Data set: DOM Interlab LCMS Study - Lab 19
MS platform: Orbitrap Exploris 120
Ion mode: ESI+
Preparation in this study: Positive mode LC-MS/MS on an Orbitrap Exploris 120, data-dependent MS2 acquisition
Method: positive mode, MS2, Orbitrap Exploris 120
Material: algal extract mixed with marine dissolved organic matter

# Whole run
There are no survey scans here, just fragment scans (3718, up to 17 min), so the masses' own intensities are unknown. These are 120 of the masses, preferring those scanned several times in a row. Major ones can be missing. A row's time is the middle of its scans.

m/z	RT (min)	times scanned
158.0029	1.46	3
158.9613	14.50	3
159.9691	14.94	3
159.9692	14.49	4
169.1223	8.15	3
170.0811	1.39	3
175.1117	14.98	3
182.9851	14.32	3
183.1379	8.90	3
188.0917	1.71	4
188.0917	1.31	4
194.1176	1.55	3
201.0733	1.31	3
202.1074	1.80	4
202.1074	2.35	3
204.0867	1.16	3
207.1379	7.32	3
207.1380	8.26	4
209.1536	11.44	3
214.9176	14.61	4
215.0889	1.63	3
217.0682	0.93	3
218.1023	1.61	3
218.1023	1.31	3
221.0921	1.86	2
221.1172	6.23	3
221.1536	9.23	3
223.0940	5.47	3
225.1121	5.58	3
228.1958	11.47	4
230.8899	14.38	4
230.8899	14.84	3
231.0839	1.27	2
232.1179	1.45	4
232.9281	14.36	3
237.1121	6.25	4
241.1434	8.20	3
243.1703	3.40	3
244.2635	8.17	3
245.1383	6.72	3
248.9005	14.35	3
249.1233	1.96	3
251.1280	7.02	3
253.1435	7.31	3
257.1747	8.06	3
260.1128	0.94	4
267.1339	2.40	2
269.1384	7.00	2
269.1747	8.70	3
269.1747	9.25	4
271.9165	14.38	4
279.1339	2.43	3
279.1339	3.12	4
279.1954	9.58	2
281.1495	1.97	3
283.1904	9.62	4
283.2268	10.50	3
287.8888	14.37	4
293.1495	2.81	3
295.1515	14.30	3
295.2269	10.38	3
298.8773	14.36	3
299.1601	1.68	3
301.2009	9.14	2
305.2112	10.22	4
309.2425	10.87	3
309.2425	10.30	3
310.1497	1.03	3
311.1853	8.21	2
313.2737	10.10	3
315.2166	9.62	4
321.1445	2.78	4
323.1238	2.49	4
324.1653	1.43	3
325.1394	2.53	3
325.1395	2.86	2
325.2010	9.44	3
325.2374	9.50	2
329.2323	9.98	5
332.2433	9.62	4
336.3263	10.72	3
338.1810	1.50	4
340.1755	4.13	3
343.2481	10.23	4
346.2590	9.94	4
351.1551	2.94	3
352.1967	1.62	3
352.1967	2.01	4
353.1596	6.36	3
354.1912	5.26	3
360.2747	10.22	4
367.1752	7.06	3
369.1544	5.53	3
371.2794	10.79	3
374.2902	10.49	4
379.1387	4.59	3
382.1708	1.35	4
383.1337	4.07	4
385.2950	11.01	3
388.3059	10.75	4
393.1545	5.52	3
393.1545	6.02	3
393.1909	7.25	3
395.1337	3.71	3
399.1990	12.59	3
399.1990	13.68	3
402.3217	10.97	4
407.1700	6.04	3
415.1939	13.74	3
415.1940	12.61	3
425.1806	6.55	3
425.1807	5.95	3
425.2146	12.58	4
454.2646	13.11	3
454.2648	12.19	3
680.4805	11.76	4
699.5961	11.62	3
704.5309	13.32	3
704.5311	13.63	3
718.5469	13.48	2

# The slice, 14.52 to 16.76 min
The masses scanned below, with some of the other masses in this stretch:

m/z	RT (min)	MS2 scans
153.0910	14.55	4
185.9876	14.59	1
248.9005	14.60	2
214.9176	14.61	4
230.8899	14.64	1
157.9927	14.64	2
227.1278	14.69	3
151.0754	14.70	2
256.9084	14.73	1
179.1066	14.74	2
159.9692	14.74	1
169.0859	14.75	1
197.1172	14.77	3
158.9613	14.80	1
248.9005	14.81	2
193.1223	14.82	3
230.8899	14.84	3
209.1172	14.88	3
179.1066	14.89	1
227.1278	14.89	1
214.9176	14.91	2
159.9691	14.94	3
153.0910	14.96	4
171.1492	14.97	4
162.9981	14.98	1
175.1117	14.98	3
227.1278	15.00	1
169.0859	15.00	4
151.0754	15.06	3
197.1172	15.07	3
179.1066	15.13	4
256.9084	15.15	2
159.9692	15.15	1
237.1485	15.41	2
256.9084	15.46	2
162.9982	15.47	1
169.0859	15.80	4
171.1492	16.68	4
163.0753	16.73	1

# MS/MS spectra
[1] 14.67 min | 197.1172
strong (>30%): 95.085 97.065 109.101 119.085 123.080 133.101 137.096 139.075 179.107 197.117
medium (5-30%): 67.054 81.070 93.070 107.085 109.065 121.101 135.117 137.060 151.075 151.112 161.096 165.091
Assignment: The ion is C11H17O3+. (p = 1.00).
Peak assignments:
- 67.054: C5H7+
- 81.070: C6H9+
- 93.070: C7H9+
- 95.085: C7H11+
- 97.065: C6H9O+
- 107.085: C8H11+ (loss of C3H6O3)
- 109.065: C7H9O+ (loss of C4H8O2)
- 109.101: C8H13+ (loss of C3H4O3)
- 119.085: C9H11+ (loss of C2H6O3)
- 133.101: C10H13+ (loss of CH2O2 + H2O)
- 135.117: C10H15+ (loss of CH2O3)
- 137.060: C8H9O2+ (loss of C3H8O)
- 137.096: C9H13O+ (loss of C2H4O2)
- 139.075: C8H11O2+ (loss of C3H6O)
- 151.075: C9H11O2+ (loss of C2H6O)
- 151.112: C10H15O+ (loss of CH2O2)
- 161.096: C11H13O+ (loss of 2 H2O)
- 165.091: C10H13O2+ (loss of CH4O)
- 179.107: C11H15O2+ (loss of H2O)
- 197.117: C11H17O3+ (precursor)

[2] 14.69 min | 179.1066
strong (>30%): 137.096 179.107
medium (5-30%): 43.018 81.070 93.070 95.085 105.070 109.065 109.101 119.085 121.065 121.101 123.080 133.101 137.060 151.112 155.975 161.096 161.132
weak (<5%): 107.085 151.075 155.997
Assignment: The ion is C11H15O2+. (p = 1.00). Likely class: Organooxygen compounds.
Peak assignments:
- 43.018: C2H3O+
- 81.070: C6H9+ (loss of C5H6O2)
- 93.070: C7H9+ (loss of C4H6O2)
- 95.085: C7H11+ (loss of C4H4O2)
- 105.070: C8H9+ (loss of C3H6O2)
- 107.085: C8H11+ (loss of C3H4O2)
- 109.065: C7H9O+ (loss of C4H6O)
- 109.101: C8H13+ (loss of C3H2O2)
- 119.085: C9H11+ (loss of C2H4O2)
- 121.065: C8H9O+ (loss of C3H6O)
- 133.101: C10H13+ (loss of CH2O2)
- 137.060: C8H9O2+ (loss of C3H6)
- 137.096: C9H13O+ (loss of C2H2O)
- 151.075: C9H11O2+ (loss of C2H4)
- 151.112: C10H15O+ (loss of CO)
- 161.096: C11H13O+ (loss of H2O)
- 179.107: C11H15O2+ (precursor)

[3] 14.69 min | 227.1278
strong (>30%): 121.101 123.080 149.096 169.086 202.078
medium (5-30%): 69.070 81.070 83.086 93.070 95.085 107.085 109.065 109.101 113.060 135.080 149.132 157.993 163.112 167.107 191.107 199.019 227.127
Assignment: C12H19O4+; most likely C12H18O4 as [M+H]+. No structure assigned. (p = 0.82).
Peak assignments:
- 69.070: C5H9+
- 81.070: C6H9+
- 83.086: C6H11+
- 93.070: C7H9+
- 95.085: C7H11+
- 107.085: C8H11+
- 109.065: C7H9O+
- 109.101: C8H13+
- 113.060: C6H9O2+
- 135.080: C9H11O+ (loss of C3H8O3)
- 149.096: C10H13O+ (loss of C2H6O3)
- 149.132: C11H17+ (loss of CH2O4)
- 163.112: C11H15O+ (loss of CH2O2 + H2O)
- 167.107: C10H15O2+ (loss of C2H4O2)
- 169.086: C9H13O3+ (loss of C3H6O)
- 191.107: C12H15O2+ (loss of 2 H2O)
- 227.127: C12H19O4+ (precursor)

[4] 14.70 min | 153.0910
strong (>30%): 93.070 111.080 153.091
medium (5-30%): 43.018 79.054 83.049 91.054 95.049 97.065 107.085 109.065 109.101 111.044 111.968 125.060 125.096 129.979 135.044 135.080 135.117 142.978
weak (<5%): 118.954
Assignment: The ion is C9H13O2+. (p = 0.99).
Peak assignments:
- 43.018: C2H3O+
- 79.054: C6H7+ (loss of C3H6O2)
- 83.049: C5H7O+ (loss of C4H6O)
- 91.054: C7H7+ (loss of C2H6O2)
- 93.070: C7H9+ (loss of C2H4O2)
- 95.049: C6H7O+ (loss of C3H6O)
- 97.065: C6H9O+ (loss of C3H4O)
- 107.085: C8H11+ (loss of CH2O2)
- 109.065: C7H9O+ (loss of C2H4O)
- 109.101: C8H13+ (loss of CO2)
- 111.044: C6H7O2+ (loss of C3H6)
- 111.080: C7H11O+ (loss of C2H2O)
- 125.060: C7H9O2+ (loss of C2H4)
- 125.096: C8H13O+ (loss of CO)
- 135.080: C9H11O+ (loss of H2O)
- 153.091: C9H13O2+ (precursor)

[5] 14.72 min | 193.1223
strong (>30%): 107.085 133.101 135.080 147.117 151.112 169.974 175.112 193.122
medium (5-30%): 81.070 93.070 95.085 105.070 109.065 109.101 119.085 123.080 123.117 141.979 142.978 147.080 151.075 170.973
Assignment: The ion is C12H17O2+. (p = 1.00).
Peak assignments:
- 81.070: C6H9+
- 93.070: C7H9+
- 95.085: C7H11+ (loss of C5H6O2)
- 105.070: C8H9+ (loss of C4H8O2)
- 107.085: C8H11+ (loss of C4H6O2)
- 109.065: C7H9O+ (loss of C5H8O)
- 109.101: C8H13+ (loss of C4H4O2)
- 119.085: C9H11+ (loss of C3H6O2)
- 123.117: C9H15+ (loss of C3H2O2)
- 133.101: C10H13+ (loss of C2H4O2)
- 135.080: C9H11O+ (loss of C3H6O)
- 147.080: C10H11O+ (loss of C2H6O)
- 147.117: C11H15+ (loss of CH2O2)
- 151.075: C9H11O2+ (loss of C3H6)
- 151.112: C10H15O+ (loss of C2H2O)
- 175.112: C12H15O+ (loss of H2O)
- 193.122: C12H17O2+ (precursor)

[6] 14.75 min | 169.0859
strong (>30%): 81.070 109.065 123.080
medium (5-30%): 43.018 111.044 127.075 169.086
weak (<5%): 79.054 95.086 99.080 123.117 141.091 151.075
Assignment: Level 3: related to the [M+H-H2O]+ ion of Vanylglycol, COc1cc(C(O)CO)ccc1O, with +H2 (+2.0157 Da). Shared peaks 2, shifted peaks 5. Ion formula C9H13O3+. The link is tentative.
Peak assignments:
- 79.054: C6H7+ (loss of C3H6O3)
- 81.070: C6H9+ (loss of C3H4O3)
- 109.065: C7H9O+ (loss of C2H4O2)
- 111.044: C6H7O2+ (loss of C3H6O)
- 127.075: C7H11O2+ (loss of C2H2O)
- 151.075: C9H11O2+ (loss of H2O)
- 169.086: C9H13O3+ (precursor)

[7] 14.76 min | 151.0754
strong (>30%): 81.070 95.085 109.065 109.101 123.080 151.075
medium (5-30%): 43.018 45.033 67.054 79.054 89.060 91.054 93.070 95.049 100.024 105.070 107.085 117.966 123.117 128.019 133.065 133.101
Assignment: The ion is C9H11O2+. (p = 1.00).
Peak assignments:
- 43.018: C2H3O+
- 45.033: C2H5O+
- 67.054: C5H7+ (loss of C4H4O2)
- 79.054: C6H7+ (loss of C3H4O2)
- 81.070: C6H9+ (loss of C3H2O2)
- 91.054: C7H7+ (loss of C2H4O2)
- 93.070: C7H9+ (loss of C2H2O2)
- 95.049: C6H7O+ (loss of C3H4O)
- 95.085: C7H11+ (loss of C2O2)
- 105.070: C8H9+ (loss of CH2O2)
- 107.085: C8H11+ (loss of CO2)
- 109.065: C7H9O+ (loss of C2H2O)
- 133.065: C9H9O+ (loss of H2O)
- 151.075: C9H11O2+ (precursor)

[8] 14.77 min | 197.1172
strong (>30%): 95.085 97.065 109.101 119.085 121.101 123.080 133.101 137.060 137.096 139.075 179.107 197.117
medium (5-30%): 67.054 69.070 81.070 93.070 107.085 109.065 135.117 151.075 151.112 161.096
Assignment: The ion is C11H17O3+. (p = 1.00).
Peak assignments:
- 67.054: C5H7+
- 69.070: C5H9+
- 81.070: C6H9+
- 93.070: C7H9+
- 95.085: C7H11+
- 97.065: C6H9O+
- 107.085: C8H11+ (loss of C3H6O3)
- 109.065: C7H9O+ (loss of C4H8O2)
- 109.101: C8H13+ (loss of C3H4O3)
- 119.085: C9H11+ (loss of C2H6O3)
- 133.101: C10H13+ (loss of CH2O2 + H2O)
- 135.117: C10H15+ (loss of CH2O3)
- 137.060: C8H9O2+ (loss of C3H8O)
- 137.096: C9H13O+ (loss of C2H4O2)
- 139.075: C8H11O2+ (loss of C3H6O)
- 151.075: C9H11O2+ (loss of C2H6O)
- 151.112: C10H15O+ (loss of CH2O2)
- 161.096: C11H13O+ (loss of 2 H2O)
- 179.107: C11H15O2+ (loss of H2O)
- 197.117: C11H17O3+ (precursor)

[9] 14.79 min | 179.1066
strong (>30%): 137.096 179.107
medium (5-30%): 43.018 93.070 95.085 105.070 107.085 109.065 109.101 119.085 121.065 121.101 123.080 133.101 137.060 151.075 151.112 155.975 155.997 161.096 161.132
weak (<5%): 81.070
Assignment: The ion is C11H15O2+. (p = 1.00).
Peak assignments:
- 43.018: C2H3O+
- 81.070: C6H9+ (loss of C5H6O2)
- 93.070: C7H9+ (loss of C4H6O2)
- 95.085: C7H11+ (loss of C4H4O2)
- 105.070: C8H9+ (loss of C3H6O2)
- 107.085: C8H11+ (loss of C3H4O2)
- 109.065: C7H9O+ (loss of C4H6O)
- 109.101: C8H13+ (loss of C3H2O2)
- 119.085: C9H11+ (loss of C2H4O2)
- 121.065: C8H9O+ (loss of C3H6O)
- 133.101: C10H13+ (loss of CH2O2)
- 137.060: C8H9O2+ (loss of C3H6)
- 137.096: C9H13O+ (loss of C2H2O)
- 151.075: C9H11O2+ (loss of C2H4)
- 151.112: C10H15O+ (loss of CO)
- 161.096: C11H13O+ (loss of H2O)
- 179.107: C11H15O2+ (precursor)

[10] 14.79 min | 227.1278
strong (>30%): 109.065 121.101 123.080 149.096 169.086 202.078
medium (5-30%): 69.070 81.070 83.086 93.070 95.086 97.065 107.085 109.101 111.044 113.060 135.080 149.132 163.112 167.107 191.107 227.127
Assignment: C12H19O4+; most likely C12H18O4 as [M+H]+. No structure assigned. (p = 0.83).
Peak assignments:
- 69.070: C5H9+
- 81.070: C6H9+
- 83.086: C6H11+
- 93.070: C7H9+
- 95.086: C7H11+
- 97.065: C6H9O+
- 107.085: C8H11+
- 109.065: C7H9O+
- 109.101: C8H13+
- 111.044: C6H7O2+
- 113.060: C6H9O2+
- 135.080: C9H11O+ (loss of C3H8O3)
- 149.096: C10H13O+ (loss of C2H6O3)
- 149.132: C11H17+ (loss of CH2O4)
- 163.112: C11H15O+ (loss of CH2O2 + H2O)
- 167.107: C10H15O2+ (loss of C2H4O2)
- 169.086: C9H13O3+ (loss of C3H6O)
- 191.107: C12H15O2+ (loss of 2 H2O)
- 227.127: C12H19O4+ (precursor)

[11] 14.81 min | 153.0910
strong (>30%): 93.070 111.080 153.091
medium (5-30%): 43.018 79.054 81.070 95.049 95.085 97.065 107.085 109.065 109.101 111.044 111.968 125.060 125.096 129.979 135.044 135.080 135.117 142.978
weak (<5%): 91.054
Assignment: The ion is C9H13O2+. (p = 0.99).
Peak assignments:
- 43.018: C2H3O+
- 79.054: C6H7+ (loss of C3H6O2)
- 81.070: C6H9+ (loss of C3H4O2)
- 91.054: C7H7+ (loss of C2H6O2)
- 93.070: C7H9+ (loss of C2H4O2)
- 95.049: C6H7O+ (loss of C3H6O)
- 95.085: C7H11+ (loss of C2H2O2)
- 97.065: C6H9O+ (loss of C3H4O)
- 107.085: C8H11+ (loss of CH2O2)
- 109.065: C7H9O+ (loss of C2H4O)
- 109.101: C8H13+ (loss of CO2)
- 111.044: C6H7O2+ (loss of C3H6)
- 111.080: C7H11O+ (loss of C2H2O)
- 125.060: C7H9O2+ (loss of C2H4)
- 125.096: C8H13O+ (loss of CO)
- 135.080: C9H11O+ (loss of H2O)
- 153.091: C9H13O2+ (precursor)

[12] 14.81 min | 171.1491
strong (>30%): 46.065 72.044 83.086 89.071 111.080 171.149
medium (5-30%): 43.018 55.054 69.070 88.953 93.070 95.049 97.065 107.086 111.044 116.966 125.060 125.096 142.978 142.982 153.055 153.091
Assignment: C9H19N2O+; most likely C9H18N2O as [M+H]+. No structure assigned. (p = 0.98).
Peak assignments:
- 43.018: C2H3O+
- 46.065: C2H8N+
- 55.054: C4H7+
- 69.070: C5H9+
- 72.044: C3H6NO+ (loss of C6H13N)
- 83.086: C6H11+ (loss of C3H8N2O)
- 89.071: C3H9N2O+ (loss of C6H10)
- 93.070: C7H9+
- 97.065: C6H9O+ (loss of C3H10N2)
- 107.086: C8H11+
- 111.080: C7H11O+ (loss of C2H8N2)
- 125.096: C8H13O+ (loss of CH6N2)
- 171.149: C9H19N2O+ (precursor)
Ranked candidates for C9H18N2O [M+H]+:
- 3-Cyclohexyl-1,1-dimethylurea, CN(C)C(=O)NC1CCCCC1 23%
- not listed 77%

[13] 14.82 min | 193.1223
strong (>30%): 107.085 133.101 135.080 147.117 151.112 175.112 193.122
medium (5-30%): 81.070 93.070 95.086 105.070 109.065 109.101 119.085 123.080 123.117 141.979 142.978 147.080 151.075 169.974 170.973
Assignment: The ion is C12H17O2+. (p = 1.00).
Peak assignments:
- 81.070: C6H9+
- 93.070: C7H9+
- 95.086: C7H11+ (loss of C5H6O2)
- 105.070: C8H9+ (loss of C4H8O2)
- 107.085: C8H11+ (loss of C4H6O2)
- 109.065: C7H9O+ (loss of C5H8O)
- 109.101: C8H13+ (loss of C4H4O2)
- 119.085: C9H11+ (loss of C3H6O2)
- 123.117: C9H15+ (loss of C3H2O2)
- 133.101: C10H13+ (loss of C2H4O2)
- 135.080: C9H11O+ (loss of C3H6O)
- 147.080: C10H11O+ (loss of C2H6O)
- 147.117: C11H15+ (loss of CH2O2)
- 151.075: C9H11O2+ (loss of C3H6)
- 151.112: C10H15O+ (loss of C2H2O)
- 175.112: C12H15O+ (loss of H2O)
- 193.122: C12H17O2+ (precursor)

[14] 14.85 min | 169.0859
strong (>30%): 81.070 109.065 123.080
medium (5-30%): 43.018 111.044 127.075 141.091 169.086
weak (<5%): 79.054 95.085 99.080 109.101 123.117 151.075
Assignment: The ion is C9H13O3+. (p = 1.00).
Peak assignments:
- 43.018: C2H3O+
- 81.070: C6H9+ (loss of C3H4O3)
- 109.065: C7H9O+ (loss of C2H4O2)
- 111.044: C6H7O2+ (loss of C3H6O)
- 127.075: C7H11O2+ (loss of C2H2O)
- 141.091: C8H13O2+ (loss of CO)
- 169.086: C9H13O3+ (precursor)

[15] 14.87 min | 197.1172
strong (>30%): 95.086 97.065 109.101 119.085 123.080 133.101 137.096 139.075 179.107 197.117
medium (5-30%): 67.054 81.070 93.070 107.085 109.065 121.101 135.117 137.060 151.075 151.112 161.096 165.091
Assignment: The ion is C11H17O3+. (p = 0.99).
Peak assignments:
- 67.054: C5H7+
- 81.070: C6H9+
- 93.070: C7H9+
- 95.086: C7H11+
- 97.065: C6H9O+
- 107.085: C8H11+ (loss of C3H6O3)
- 109.065: C7H9O+ (loss of C4H8O2)
- 109.101: C8H13+ (loss of C3H4O3)
- 119.085: C9H11+ (loss of C2H6O3)
- 133.101: C10H13+ (loss of CH2O2 + H2O)
- 135.117: C10H15+ (loss of CH2O3)
- 137.060: C8H9O2+ (loss of C3H8O)
- 137.096: C9H13O+ (loss of C2H4O2)
- 139.075: C8H11O2+ (loss of C3H6O)
- 151.075: C9H11O2+ (loss of C2H6O)
- 151.112: C10H15O+ (loss of CH2O2)
- 161.096: C11H13O+ (loss of 2 H2O)
- 165.091: C10H13O2+ (loss of CH4O)
- 179.107: C11H15O2+ (loss of H2O)
- 197.117: C11H17O3+ (precursor)

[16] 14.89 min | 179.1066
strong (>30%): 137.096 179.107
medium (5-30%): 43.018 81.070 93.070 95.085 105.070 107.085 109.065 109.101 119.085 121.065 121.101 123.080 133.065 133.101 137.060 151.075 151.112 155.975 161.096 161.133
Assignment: The ion is C11H15O2+. (p = 1.00).
Peak assignments:
- 43.018: C2H3O+
- 81.070: C6H9+ (loss of C5H6O2)
- 93.070: C7H9+ (loss of C4H6O2)
- 95.085: C7H11+ (loss of C4H4O2)
- 105.070: C8H9+ (loss of C3H6O2)
- 107.085: C8H11+ (loss of C3H4O2)
- 109.065: C7H9O+ (loss of C4H6O)
- 109.101: C8H13+ (loss of C3H2O2)
- 119.085: C9H11+ (loss of C2H4O2)
- 121.065: C8H9O+ (loss of C3H6O)
- 133.065: C9H9O+ (loss of C2H6O)
- 133.101: C10H13+ (loss of CH2O2)
- 137.060: C8H9O2+ (loss of C3H6)
- 137.096: C9H13O+ (loss of C2H2O)
- 151.075: C9H11O2+ (loss of C2H4)
- 151.112: C10H15O+ (loss of CO)
- 161.096: C11H13O+ (loss of H2O)
- 179.107: C11H15O2+ (precursor)

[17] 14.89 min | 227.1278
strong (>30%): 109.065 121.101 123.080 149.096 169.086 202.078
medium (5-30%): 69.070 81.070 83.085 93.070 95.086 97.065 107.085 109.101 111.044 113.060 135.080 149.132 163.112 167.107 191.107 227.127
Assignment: C12H19O4+; most likely C12H18O4 as [M+H]+. No structure assigned. (p = 0.82).
Peak assignments:
- 69.070: C5H9+
- 81.070: C6H9+
- 83.085: C6H11+
- 93.070: C7H9+
- 95.086: C7H11+
- 97.065: C6H9O+
- 107.085: C8H11+
- 109.065: C7H9O+
- 109.101: C8H13+
- 111.044: C6H7O2+
- 113.060: C6H9O2+
- 135.080: C9H11O+ (loss of C3H8O3)
- 149.096: C10H13O+ (loss of C2H6O3)
- 149.132: C11H17+ (loss of CH2O4)
- 163.112: C11H15O+ (loss of CH2O2 + H2O)
- 167.107: C10H15O2+ (loss of C2H4O2)
- 169.086: C9H13O3+ (loss of C3H6O)
- 191.107: C12H15O2+ (loss of 2 H2O)
- 227.127: C12H19O4+ (precursor)

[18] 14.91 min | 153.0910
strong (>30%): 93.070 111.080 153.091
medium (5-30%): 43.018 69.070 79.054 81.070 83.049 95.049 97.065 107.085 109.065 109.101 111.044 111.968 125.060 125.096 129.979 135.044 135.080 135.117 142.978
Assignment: The ion is C9H13O2+. (p = 0.99).
Peak assignments:
- 43.018: C2H3O+
- 69.070: C5H9+ (loss of C4H4O2)
- 79.054: C6H7+ (loss of C3H6O2)
- 81.070: C6H9+ (loss of C3H4O2)
- 83.049: C5H7O+ (loss of C4H6O)
- 93.070: C7H9+ (loss of C2H4O2)
- 95.049: C6H7O+ (loss of C3H6O)
- 97.065: C6H9O+ (loss of C3H4O)
- 107.085: C8H11+ (loss of CH2O2)
- 109.065: C7H9O+ (loss of C2H4O)
- 109.101: C8H13+ (loss of CO2)
- 111.044: C6H7O2+ (loss of C3H6)
- 111.080: C7H11O+ (loss of C2H2O)
- 125.060: C7H9O2+ (loss of C2H4)
- 125.096: C8H13O+ (loss of CO)
- 135.080: C9H11O+ (loss of H2O)
- 153.091: C9H13O2+ (precursor)

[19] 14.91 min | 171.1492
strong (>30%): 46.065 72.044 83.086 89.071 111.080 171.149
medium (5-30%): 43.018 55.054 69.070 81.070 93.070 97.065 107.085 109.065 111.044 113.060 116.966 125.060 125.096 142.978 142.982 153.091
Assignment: C9H19N2O+; most likely C9H18N2O as [M+H]+. No structure assigned. (p = 0.98).
Peak assignments:
- 43.018: C2H3O+
- 46.065: C2H8N+
- 55.054: C4H7+
- 69.070: C5H9+
- 72.044: C3H6NO+ (loss of C6H13N)
- 81.070: C6H9+ (loss of C3H10N2O)
- 83.086: C6H11+ (loss of C3H8N2O)
- 89.071: C3H9N2O+ (loss of C6H10)
- 93.070: C7H9+
- 97.065: C6H9O+ (loss of C3H10N2)
- 107.085: C8H11+
- 111.080: C7H11O+ (loss of C2H8N2)
- 125.096: C8H13O+ (loss of CH6N2)
- 171.149: C9H19N2O+ (precursor)
Ranked candidates for C9H18N2O [M+H]+:
- 3-Cyclohexyl-1,1-dimethylurea, CN(C)C(=O)NC1CCCCC1 12%
- not listed 88%

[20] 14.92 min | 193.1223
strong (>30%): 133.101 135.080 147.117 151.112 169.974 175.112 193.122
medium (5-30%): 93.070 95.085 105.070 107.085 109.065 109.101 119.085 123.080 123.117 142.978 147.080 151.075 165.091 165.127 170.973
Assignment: The ion is C12H17O2+. (p = 1.00).
Peak assignments:
- 93.070: C7H9+
- 95.085: C7H11+ (loss of C5H6O2)
- 105.070: C8H9+ (loss of C4H8O2)
- 107.085: C8H11+ (loss of C4H6O2)
- 109.065: C7H9O+ (loss of C5H8O)
- 109.101: C8H13+ (loss of C4H4O2)
- 119.085: C9H11+ (loss of C3H6O2)
- 123.117: C9H15+ (loss of C3H2O2)
- 133.101: C10H13+ (loss of C2H4O2)
- 135.080: C9H11O+ (loss of C3H6O)
- 147.080: C10H11O+ (loss of C2H6O)
- 147.117: C11H15+ (loss of CH2O2)
- 151.075: C9H11O2+ (loss of C3H6)
- 151.112: C10H15O+ (loss of C2H2O)
- 165.091: C10H13O2+ (loss of C2H4)
- 165.127: C11H17O+ (loss of CO)
- 175.112: C12H15O+ (loss of H2O)
- 193.122: C12H17O2+ (precursor)

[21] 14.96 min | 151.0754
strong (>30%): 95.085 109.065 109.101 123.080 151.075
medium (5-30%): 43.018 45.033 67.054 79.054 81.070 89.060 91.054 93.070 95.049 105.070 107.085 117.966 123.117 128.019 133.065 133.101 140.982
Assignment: The ion is C9H11O2+. (p = 1.00).
Peak assignments:
- 43.018: C2H3O+
- 45.033: C2H5O+
- 67.054: C5H7+ (loss of C4H4O2)
- 79.054: C6H7+ (loss of C3H4O2)
- 81.070: C6H9+ (loss of C3H2O2)
- 91.054: C7H7+ (loss of C2H4O2)
- 93.070: C7H9+ (loss of C2H2O2)
- 95.049: C6H7O+ (loss of C3H4O)
- 95.085: C7H11+ (loss of C2O2)
- 105.070: C8H9+ (loss of CH2O2)
- 107.085: C8H11+ (loss of CO2)
- 109.065: C7H9O+ (loss of C2H2O)
- 133.065: C9H9O+ (loss of H2O)
- 151.075: C9H11O2+ (precursor)

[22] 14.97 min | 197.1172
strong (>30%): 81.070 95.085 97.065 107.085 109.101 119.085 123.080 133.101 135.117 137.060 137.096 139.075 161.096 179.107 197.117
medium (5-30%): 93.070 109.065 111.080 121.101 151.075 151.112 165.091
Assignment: C11H17O3+; most likely C11H16O3 as [M+H]+. No structure assigned. (p = 0.77).
Peak assignments:
- 81.070: C6H9+
- 93.070: C7H9+
- 95.085: C7H11+
- 97.065: C6H9O+
- 107.085: C8H11+ (loss of C3H6O3)
- 109.065: C7H9O+ (loss of C4H8O2)
- 109.101: C8H13+ (loss of C3H4O3)
- 111.080: C7H11O+ (loss of C4H6O2)
- 119.085: C9H11+ (loss of C2H6O3)
- 133.101: C10H13+ (loss of CH2O2 + H2O)
- 135.117: C10H15+ (loss of CH2O3)
- 137.060: C8H9O2+ (loss of C3H8O)
- 137.096: C9H13O+ (loss of C2H4O2)
- 139.075: C8H11O2+ (loss of C3H6O)
- 151.075: C9H11O2+ (loss of C2H6O)
- 151.112: C10H15O+ (loss of CH2O2)
- 161.096: C11H13O+ (loss of 2 H2O)
- 165.091: C10H13O2+ (loss of CH4O)
- 179.107: C11H15O2+ (loss of H2O)
- 197.117: C11H17O3+ (precursor)
Ranked candidates for C11H16O3 [M+H]+:
- Loliolide, CC1(C)CC(O)CC2(C)OC(=O)C=C12 29%
- not listed 71%

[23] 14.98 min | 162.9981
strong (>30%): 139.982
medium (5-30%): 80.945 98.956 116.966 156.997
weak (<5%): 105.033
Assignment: Likely inorganic or metal-containing ion. (p = 0.80)

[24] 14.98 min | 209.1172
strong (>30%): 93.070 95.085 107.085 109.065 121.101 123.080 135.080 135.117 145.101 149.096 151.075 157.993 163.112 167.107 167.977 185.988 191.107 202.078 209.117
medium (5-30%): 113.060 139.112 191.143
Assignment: The ion is C12H17O3+. (p = 0.99).
Peak assignments:
- 93.070: C7H9+
- 95.085: C7H11+
- 107.085: C8H11+
- 109.065: C7H9O+
- 113.060: C6H9O2+ (loss of C6H8O)
- 135.080: C9H11O+ (loss of C3H6O2)
- 135.117: C10H15+ (loss of C2H2O3)
- 139.112: C9H15O+ (loss of C3H2O2)
- 145.101: C11H13+ (loss of CH2O2 + H2O)
- 149.096: C10H13O+ (loss of C2H4O2)
- 151.075: C9H11O2+ (loss of C3H6O)
- 163.112: C11H15O+ (loss of CH2O2)
- 167.107: C10H15O2+ (loss of C2H2O)
- 191.107: C12H15O2+ (loss of H2O)
- 209.117: C12H17O3+ (precursor)

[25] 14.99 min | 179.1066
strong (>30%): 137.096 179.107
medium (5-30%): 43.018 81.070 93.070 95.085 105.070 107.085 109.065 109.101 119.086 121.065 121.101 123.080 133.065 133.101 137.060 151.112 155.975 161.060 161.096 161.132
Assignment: The ion is C11H15O2+. (p = 1.00).
Peak assignments:
- 43.018: C2H3O+
- 81.070: C6H9+ (loss of C5H6O2)
- 93.070: C7H9+ (loss of C4H6O2)
- 95.085: C7H11+ (loss of C4H4O2)
- 105.070: C8H9+ (loss of C3H6O2)
- 107.085: C8H11+ (loss of C3H4O2)
- 109.065: C7H9O+ (loss of C4H6O)
- 109.101: C8H13+ (loss of C3H2O2)
- 119.086: C9H11+ (loss of C2H4O2)
- 121.065: C8H9O+ (loss of C3H6O)
- 133.065: C9H9O+ (loss of C2H6O)
- 133.101: C10H13+ (loss of CH2O2)
- 137.060: C8H9O2+ (loss of C3H6)
- 137.096: C9H13O+ (loss of C2H2O)
- 151.112: C10H15O+ (loss of CO)
- 161.096: C11H13O+ (loss of H2O)
- 179.107: C11H15O2+ (precursor)

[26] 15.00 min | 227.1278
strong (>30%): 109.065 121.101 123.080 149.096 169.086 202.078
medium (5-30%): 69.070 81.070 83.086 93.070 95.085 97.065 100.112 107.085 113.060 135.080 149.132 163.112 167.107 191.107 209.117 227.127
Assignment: C12H19O4+; most likely C12H18O4 as [M+H]+. No structure assigned. (p = 0.83).
Peak assignments:
- 69.070: C5H9+
- 81.070: C6H9+
- 83.086: C6H11+
- 93.070: C7H9+
- 95.085: C7H11+
- 97.065: C6H9O+
- 107.085: C8H11+
- 109.065: C7H9O+
- 113.060: C6H9O2+
- 135.080: C9H11O+ (loss of C3H8O3)
- 149.096: C10H13O+ (loss of C2H6O3)
- 149.132: C11H17+ (loss of CH2O4)
- 163.112: C11H15O+ (loss of CH2O2 + H2O)
- 167.107: C10H15O2+ (loss of C2H4O2)
- 169.086: C9H13O3+ (loss of C3H6O)
- 191.107: C12H15O2+ (loss of 2 H2O)
- 209.117: C12H17O3+ (loss of H2O)
- 227.127: C12H19O4+ (precursor)

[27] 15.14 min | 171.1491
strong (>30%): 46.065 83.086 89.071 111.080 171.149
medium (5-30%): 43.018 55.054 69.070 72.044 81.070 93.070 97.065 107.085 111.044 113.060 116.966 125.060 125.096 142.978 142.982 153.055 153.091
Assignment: C9H19N2O+; most likely C9H18N2O as [M+H]+. No structure assigned. (p = 0.98).
Peak assignments:
- 43.018: C2H3O+
- 46.065: C2H8N+
- 55.054: C4H7+
- 69.070: C5H9+
- 72.044: C3H6NO+ (loss of C6H13N)
- 81.070: C6H9+ (loss of C3H10N2O)
- 83.086: C6H11+ (loss of C3H8N2O)
- 89.071: C3H9N2O+ (loss of C6H10)
- 93.070: C7H9+
- 97.065: C6H9O+ (loss of C3H10N2)
- 107.085: C8H11+
- 111.080: C7H11O+ (loss of C2H8N2)
- 125.096: C8H13O+ (loss of CH6N2)
- 171.149: C9H19N2O+ (precursor)
Ranked candidates for C9H18N2O [M+H]+:
- 3-Cyclohexyl-1,1-dimethylurea, CN(C)C(=O)NC1CCCCC1 23%
- not listed 77%

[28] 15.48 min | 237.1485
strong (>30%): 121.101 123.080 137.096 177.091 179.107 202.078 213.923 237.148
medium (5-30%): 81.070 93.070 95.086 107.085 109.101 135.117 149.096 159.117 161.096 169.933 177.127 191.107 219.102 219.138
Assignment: C14H21O3+; most likely C14H20O3 as [M+H]+. No structure assigned. (p = 0.89).
Peak assignments:
- 81.070: C6H9+
- 93.070: C7H9+
- 95.086: C7H11+
- 107.085: C8H11+
- 109.101: C8H13+
- 135.117: C10H15+
- 137.096: C9H13O+
- 149.096: C10H13O+ (loss of C4H8O2)
- 159.117: C12H15+ (loss of C2H6O3)
- 161.096: C11H13O+ (loss of C3H8O2)
- 177.091: C11H13O2+ (loss of C3H8O)
- 177.127: C12H17O+ (loss of C2H4O2)
- 179.107: C11H15O2+ (loss of C3H6O)
- 191.107: C12H15O2+ (loss of C2H6O)
- 219.138: C14H19O2+ (loss of H2O)
- 237.148: C14H21O3+ (precursor)
Ranked candidates for C14H20O3 [M+H]+:
- CC(=O)C=C(C)C12OOC(C=C1C)CC2(C)C 18%
- CC(=O)C=C(C)C12OC1(C)C1OC1CC2(C)C 4%
- CC(=O)C=CC12OC1(C)C1(CCC2(C)C)CO1 3%
- not listed 75%

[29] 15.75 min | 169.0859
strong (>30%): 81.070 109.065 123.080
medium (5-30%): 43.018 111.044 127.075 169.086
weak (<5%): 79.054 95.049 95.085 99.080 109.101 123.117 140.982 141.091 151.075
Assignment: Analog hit: Vanylglycol | COc1cc(C(O)CO)ccc1O | [M+H-H2O]+ | delta +2.0157 | +H2. (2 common, 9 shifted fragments) That gives C9H13O3+. Treat the relationship as a lead only.
Peak assignments:
- 79.054: C6H7+ (loss of C3H6O3)
- 81.070: C6H9+ (loss of C3H4O3)
- 95.049: C6H7O+ (loss of C3H6O2)
- 109.065: C7H9O+ (loss of C2H4O2)
- 111.044: C6H7O2+ (loss of C3H6O)
- 127.075: C7H11O2+ (loss of C2H2O)
- 151.075: C9H11O2+ (loss of H2O)
- 169.086: C9H13O3+ (precursor)

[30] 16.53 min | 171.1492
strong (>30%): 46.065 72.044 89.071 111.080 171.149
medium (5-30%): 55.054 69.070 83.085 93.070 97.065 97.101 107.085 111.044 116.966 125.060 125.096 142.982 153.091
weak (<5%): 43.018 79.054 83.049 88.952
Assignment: C9H19N2O+; most likely C9H18N2O as [M+H]+. No structure assigned. (p = 0.98).
Peak assignments:
- 43.018: C2H3O+
- 46.065: C2H8N+
- 55.054: C4H7+
- 69.070: C5H9+
- 72.044: C3H6NO+ (loss of C6H13N)
- 79.054: C6H7+
- 83.049: C5H7O+ (loss of C4H12N2)
- 83.085: C6H11+ (loss of C3H8N2O)
- 89.071: C3H9N2O+ (loss of C6H10)
- 93.070: C7H9+
- 97.065: C6H9O+ (loss of C3H10N2)
- 97.101: C7H13+ (loss of C2H6N2O)
- 107.085: C8H11+
- 111.080: C7H11O+ (loss of C2H8N2)
- 125.096: C8H13O+ (loss of CH6N2)
- 171.149: C9H19N2O+ (precursor)
Ranked candidates for C9H18N2O [M+H]+:
- 3-Cyclohexyl-1,1-dimethylurea, CN(C)C(=O)NC1CCCCC1 23%
- not listed 77%

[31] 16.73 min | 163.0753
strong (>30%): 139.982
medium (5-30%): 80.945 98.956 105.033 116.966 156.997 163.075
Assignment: Best ion formula, uncertain: C10H11O2+. The call may need more than this one scan. Some main peaks are unassigned, so the spectrum may be mixed.

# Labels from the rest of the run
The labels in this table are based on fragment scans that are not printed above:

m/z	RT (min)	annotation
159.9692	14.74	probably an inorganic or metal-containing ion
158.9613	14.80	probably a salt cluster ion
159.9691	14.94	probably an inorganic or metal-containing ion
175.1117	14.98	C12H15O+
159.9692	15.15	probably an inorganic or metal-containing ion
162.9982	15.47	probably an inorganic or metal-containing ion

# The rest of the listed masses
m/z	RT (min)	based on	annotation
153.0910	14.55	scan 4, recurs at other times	C9H13O2+ (perhaps background, or a peak's tail)
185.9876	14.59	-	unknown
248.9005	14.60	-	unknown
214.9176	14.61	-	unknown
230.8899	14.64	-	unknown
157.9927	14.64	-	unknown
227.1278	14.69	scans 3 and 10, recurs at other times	probably C12H18O4 [M+H]+ (perhaps background, or a peak's tail)
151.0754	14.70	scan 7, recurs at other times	C9H11O2+ (perhaps background, or a peak's tail)
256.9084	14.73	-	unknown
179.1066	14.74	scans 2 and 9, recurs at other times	C11H15O2+ (perhaps background, or a peak's tail)
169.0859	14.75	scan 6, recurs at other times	C9H13O3+ (perhaps background, or a peak's tail)
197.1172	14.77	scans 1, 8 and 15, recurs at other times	C11H17O3+ (perhaps background, or a peak's tail)
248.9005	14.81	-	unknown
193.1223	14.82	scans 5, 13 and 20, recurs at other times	C12H17O2+ (perhaps background, or a peak's tail)
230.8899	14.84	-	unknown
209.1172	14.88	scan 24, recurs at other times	C12H17O3+ (perhaps background, or a peak's tail)
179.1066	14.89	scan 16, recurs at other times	C11H15O2+ (perhaps background, or a peak's tail)
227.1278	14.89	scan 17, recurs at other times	probably C12H18O4 [M+H]+ (perhaps background, or a peak's tail)
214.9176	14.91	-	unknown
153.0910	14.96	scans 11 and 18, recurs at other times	C9H13O2+ (perhaps background, or a peak's tail)
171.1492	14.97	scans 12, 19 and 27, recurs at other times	probably C9H18N2O [M+H]+ (perhaps background, or a peak's tail)
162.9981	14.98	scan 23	probably an inorganic or metal-containing ion
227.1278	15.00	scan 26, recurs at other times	probably C12H18O4 [M+H]+ (perhaps background, or a peak's tail)
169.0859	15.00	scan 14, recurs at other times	C9H13O3+ (perhaps background, or a peak's tail)
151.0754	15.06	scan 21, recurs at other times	C9H11O2+ (perhaps background, or a peak's tail)
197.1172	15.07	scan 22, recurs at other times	probably C11H16O3 [M+H]+ (perhaps background, or a peak's tail)
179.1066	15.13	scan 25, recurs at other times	C11H15O2+ (perhaps background, or a peak's tail)
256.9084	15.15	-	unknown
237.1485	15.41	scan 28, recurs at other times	probably C14H20O3 [M+H]+ (perhaps background, or a peak's tail)
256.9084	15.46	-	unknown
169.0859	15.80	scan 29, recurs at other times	C9H13O3+ (perhaps background, or a peak's tail)
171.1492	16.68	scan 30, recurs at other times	probably C9H18N2O [M+H]+ (perhaps background, or a peak's tail)
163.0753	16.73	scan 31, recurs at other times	tentatively C10H11O2+ (the spectrum may be mixed) (perhaps background, or a peak's tail)